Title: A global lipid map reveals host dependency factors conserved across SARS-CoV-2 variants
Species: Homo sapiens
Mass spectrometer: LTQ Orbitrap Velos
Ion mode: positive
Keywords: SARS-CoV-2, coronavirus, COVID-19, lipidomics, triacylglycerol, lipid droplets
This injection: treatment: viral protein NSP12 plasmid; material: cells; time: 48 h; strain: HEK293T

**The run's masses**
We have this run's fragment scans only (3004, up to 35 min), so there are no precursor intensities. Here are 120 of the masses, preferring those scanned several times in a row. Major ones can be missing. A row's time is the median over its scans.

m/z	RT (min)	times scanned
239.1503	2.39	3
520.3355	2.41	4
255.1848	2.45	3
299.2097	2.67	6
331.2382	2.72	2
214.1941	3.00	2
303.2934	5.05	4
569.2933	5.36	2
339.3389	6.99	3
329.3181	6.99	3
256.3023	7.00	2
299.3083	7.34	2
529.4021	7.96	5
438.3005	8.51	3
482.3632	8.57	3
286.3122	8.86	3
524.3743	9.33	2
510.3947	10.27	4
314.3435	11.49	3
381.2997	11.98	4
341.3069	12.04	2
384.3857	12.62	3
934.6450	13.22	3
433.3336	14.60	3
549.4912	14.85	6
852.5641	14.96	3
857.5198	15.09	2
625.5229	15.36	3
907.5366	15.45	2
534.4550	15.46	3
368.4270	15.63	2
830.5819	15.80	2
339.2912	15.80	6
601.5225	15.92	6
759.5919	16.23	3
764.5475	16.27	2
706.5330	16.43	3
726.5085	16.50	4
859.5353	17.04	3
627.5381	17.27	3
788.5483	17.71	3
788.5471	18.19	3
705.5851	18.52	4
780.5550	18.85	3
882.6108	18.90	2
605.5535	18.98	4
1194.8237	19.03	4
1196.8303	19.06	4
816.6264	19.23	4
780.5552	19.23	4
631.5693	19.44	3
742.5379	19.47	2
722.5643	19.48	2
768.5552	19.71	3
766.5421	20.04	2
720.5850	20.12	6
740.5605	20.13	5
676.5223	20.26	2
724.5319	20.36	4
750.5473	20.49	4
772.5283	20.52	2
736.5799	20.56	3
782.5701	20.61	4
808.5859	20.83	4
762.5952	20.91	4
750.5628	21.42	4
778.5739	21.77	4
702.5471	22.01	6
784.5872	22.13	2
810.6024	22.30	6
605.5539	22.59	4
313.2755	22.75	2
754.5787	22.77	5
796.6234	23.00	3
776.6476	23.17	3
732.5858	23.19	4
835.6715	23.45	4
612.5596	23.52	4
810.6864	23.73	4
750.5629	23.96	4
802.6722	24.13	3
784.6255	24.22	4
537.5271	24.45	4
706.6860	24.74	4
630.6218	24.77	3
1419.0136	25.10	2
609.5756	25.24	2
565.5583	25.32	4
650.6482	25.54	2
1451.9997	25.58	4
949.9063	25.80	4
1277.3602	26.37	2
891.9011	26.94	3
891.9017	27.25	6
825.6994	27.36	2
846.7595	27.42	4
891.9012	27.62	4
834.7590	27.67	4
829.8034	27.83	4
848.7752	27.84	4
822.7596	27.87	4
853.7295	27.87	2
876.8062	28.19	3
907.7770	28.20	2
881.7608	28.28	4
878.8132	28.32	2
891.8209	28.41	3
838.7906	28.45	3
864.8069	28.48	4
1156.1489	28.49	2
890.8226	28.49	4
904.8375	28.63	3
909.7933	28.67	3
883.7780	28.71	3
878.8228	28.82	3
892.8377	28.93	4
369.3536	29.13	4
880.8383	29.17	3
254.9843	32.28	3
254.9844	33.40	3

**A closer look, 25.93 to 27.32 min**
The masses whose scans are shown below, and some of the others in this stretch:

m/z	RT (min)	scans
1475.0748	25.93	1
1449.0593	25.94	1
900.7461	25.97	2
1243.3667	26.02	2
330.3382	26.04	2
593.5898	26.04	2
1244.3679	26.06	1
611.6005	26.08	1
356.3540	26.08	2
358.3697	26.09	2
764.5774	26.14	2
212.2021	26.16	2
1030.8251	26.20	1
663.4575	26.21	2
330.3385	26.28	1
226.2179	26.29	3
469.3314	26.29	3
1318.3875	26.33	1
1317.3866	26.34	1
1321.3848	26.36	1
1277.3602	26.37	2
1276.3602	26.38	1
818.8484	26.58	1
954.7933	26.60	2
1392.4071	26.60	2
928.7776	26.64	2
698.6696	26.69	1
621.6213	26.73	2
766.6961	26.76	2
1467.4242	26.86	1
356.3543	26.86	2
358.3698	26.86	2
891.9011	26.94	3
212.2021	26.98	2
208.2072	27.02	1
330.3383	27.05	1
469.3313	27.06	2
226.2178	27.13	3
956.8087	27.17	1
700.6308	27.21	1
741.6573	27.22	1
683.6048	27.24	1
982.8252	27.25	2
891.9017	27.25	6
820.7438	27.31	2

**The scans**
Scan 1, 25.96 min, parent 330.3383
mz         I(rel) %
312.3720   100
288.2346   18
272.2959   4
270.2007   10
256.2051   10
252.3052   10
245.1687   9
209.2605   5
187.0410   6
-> Ion formula probably C20H44NO2+. Much of the strong signal is not assigned to this ion.

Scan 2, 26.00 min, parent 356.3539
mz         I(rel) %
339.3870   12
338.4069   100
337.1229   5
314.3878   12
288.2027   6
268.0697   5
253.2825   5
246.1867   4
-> Ion formula probably C22H46NO2+. Much of the strong signal is not assigned to this ion.

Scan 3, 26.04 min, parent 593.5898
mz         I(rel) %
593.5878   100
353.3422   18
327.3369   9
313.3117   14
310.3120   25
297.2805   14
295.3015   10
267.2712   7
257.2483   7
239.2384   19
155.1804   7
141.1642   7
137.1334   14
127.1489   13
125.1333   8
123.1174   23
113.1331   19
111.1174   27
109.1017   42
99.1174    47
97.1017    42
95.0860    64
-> Ion formula probably C39H77O3+. Another ion of the same compound would help confirm this.
Fragment ions: 593.5878: C39H77O3+ precursor | 313.3117: C20H41O2+ | 297.2805: C19H37O2+ | 295.3015: C20H39O+ | 257.2483: C16H33O2+ | 239.2384: C16H31O+ | 155.1804: C11H23+ | 141.1642: C10H21+ | 137.1334: C10H17+ | 127.1489: C9H19+ | 125.1333: C9H17+ | 123.1174: C9H15+ | 113.1331: C8H17+ | 111.1174: C8H15+ | 109.1017: C8H13+ | 99.1174: C7H15+ | 97.1017: C7H13+ | 95.0860: C7H11+

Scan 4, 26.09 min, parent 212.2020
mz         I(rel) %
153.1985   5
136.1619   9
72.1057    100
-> Ion formula probably C13H26NO+. Much of the strong signal is not assigned to this ion.

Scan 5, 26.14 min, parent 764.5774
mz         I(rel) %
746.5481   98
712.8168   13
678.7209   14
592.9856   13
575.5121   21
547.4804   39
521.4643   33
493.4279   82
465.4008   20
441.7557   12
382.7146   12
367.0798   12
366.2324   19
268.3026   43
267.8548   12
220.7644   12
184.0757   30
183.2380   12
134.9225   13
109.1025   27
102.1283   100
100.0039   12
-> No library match. Formula: undetermined. Low-mass fragments fit 102.1283 C6H16N+, 100.0039 C3H2NO3+.

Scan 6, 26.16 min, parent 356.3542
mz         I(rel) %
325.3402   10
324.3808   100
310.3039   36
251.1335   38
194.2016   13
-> The ion is C22H46NO2+. Much of the strong signal is not assigned to this ion.

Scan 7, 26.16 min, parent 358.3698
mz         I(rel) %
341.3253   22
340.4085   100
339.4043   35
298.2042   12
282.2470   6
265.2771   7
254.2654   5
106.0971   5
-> Ion formula probably C22H48NO2+.

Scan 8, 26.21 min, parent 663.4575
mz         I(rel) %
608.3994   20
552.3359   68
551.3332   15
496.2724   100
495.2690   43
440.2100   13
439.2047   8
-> Likely Tris(2,4-di-tert-butylphenyl)phosphate, CC(C)(C)c1ccc(OP(=O)(Oc2ccc(C(C)(C)C)cc2C(C)(C)C)Oc2ccc(C(C)(C)C)cc2C(C)(C)C)c(C(C)(C)C)c1 (C42H63O4P, [M+H]+).

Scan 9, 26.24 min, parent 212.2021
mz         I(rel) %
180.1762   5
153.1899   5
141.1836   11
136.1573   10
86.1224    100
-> Ion formula probably C13H26NO+. Much of the strong signal is not assigned to this ion.

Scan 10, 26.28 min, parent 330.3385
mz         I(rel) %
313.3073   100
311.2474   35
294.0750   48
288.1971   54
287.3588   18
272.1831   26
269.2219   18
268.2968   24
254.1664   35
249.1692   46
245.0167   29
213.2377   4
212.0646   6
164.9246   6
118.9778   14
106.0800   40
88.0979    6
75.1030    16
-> Ion formula probably C20H44NO2+. Much of the strong signal is not assigned to this ion.

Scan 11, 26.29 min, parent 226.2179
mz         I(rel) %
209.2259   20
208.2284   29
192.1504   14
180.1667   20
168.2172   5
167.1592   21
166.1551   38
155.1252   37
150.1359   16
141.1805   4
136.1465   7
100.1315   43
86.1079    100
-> Ion formula probably C14H28NO+. A better scan would help confirm this. Much of the strong signal is not assigned to this ion.

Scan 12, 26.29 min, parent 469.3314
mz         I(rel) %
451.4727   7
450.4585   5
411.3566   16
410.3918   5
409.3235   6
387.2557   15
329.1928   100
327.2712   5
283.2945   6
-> Ion formula probably C28H46NaO4+. A better scan would help confirm this. Much of the strong signal is not assigned to this ion.

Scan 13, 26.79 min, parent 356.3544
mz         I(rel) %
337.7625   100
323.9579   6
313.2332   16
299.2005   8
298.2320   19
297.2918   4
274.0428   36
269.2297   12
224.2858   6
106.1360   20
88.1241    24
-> Ion formula probably C22H46NO2+.

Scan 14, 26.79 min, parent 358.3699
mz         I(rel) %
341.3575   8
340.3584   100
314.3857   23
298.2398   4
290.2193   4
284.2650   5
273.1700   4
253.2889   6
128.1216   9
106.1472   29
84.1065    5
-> The ion is C22H48NO2+.

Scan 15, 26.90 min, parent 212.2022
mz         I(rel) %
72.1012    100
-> The ion is C13H26NO+. Much of the strong signal is not assigned to this ion.

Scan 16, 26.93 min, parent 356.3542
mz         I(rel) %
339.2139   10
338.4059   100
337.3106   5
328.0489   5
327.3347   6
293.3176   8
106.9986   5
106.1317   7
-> Ion formula probably C22H46NO2+. Much of the strong signal is not assigned to this ion.

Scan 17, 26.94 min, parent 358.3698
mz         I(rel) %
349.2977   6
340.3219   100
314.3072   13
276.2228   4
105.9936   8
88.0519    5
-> The ion is C22H48NO2+. Much of the strong signal is not assigned to this ion.

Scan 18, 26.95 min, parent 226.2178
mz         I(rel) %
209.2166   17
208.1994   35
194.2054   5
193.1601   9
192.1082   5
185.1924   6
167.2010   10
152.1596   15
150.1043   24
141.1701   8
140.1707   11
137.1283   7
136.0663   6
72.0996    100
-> Ion formula probably C14H28NO+. A better scan would help confirm this. Much of the strong signal is not assigned to this ion.

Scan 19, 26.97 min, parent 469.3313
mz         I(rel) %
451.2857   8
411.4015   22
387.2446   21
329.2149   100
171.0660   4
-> Ion formula probably C28H46NaO4+. A better scan would help confirm this. Much of the strong signal is not assigned to this ion.

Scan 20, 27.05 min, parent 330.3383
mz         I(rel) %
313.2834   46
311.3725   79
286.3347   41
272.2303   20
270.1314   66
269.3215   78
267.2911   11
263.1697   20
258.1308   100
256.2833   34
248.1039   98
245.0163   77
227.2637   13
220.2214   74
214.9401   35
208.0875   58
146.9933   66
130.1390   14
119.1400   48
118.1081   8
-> The ion is C20H44NO2+. Much of the strong signal is not assigned to this ion.

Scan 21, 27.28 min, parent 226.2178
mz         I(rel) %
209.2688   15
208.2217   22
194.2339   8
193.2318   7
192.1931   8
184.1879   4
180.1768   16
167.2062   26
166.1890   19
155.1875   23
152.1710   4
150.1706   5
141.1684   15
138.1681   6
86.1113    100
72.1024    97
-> Ion formula probably C14H28NO+. A better scan would help confirm this. Much of the strong signal is not assigned to this ion.

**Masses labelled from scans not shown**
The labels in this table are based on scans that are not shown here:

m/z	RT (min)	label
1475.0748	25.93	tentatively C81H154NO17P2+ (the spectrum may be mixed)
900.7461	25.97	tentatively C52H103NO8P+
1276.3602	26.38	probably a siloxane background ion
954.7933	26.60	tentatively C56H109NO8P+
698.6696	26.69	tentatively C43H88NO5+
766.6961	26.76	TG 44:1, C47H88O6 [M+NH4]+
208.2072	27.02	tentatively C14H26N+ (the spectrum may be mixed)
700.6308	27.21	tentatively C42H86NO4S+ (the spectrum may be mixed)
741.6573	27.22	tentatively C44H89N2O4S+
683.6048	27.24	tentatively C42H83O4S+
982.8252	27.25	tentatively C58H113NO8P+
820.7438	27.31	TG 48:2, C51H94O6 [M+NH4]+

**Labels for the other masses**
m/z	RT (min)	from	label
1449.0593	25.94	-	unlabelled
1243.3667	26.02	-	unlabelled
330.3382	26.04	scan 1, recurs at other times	tentatively C20H44NO2+ (the spectrum may be mixed) (perhaps background, or a peak's tail)
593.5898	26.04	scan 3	tentatively C39H77O3+
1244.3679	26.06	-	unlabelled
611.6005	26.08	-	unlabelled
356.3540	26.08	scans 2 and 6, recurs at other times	tentatively C22H46NO2+ (the spectrum may be mixed) (perhaps background, or a peak's tail)
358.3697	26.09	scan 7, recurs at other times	tentatively C22H48NO2+ (perhaps background, or a peak's tail)
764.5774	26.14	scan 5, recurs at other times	unlabelled (perhaps background, or a peak's tail)
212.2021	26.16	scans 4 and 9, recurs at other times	tentatively C13H26NO+ (the spectrum may be mixed) (perhaps background, or a peak's tail)
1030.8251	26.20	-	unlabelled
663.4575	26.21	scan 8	likely Tris(2,4-di-tert-butylphenyl)phosphate, C42H63O4P [M+H]+, usually a lab contaminant
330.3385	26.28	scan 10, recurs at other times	tentatively C20H44NO2+ (the spectrum may be mixed) (perhaps background, or a peak's tail)
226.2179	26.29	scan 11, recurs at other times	tentatively C14H28NO+ (the spectrum may be mixed) (perhaps background, or a peak's tail)
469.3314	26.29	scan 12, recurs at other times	tentatively C28H46NaO4+ (the spectrum may be mixed) (perhaps background, or a peak's tail)
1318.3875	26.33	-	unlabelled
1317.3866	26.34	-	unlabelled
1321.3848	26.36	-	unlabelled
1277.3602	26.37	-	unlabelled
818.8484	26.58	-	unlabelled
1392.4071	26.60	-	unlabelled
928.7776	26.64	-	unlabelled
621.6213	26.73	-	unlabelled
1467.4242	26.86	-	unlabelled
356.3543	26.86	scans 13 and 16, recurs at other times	tentatively C22H46NO2+ (perhaps background, or a peak's tail)
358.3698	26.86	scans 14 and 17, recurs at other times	probably C22H48NO2+ (perhaps background, or a peak's tail)
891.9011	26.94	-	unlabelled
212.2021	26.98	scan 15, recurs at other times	probably C13H26NO+ (the spectrum may be mixed) (perhaps background, or a peak's tail)
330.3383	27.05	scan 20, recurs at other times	probably C20H44NO2+ (the spectrum may be mixed) (perhaps background, or a peak's tail)
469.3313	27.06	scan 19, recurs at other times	tentatively C28H46NaO4+ (the spectrum may be mixed) (perhaps background, or a peak's tail)
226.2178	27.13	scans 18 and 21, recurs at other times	tentatively C14H28NO+ (the spectrum may be mixed) (perhaps background, or a peak's tail)
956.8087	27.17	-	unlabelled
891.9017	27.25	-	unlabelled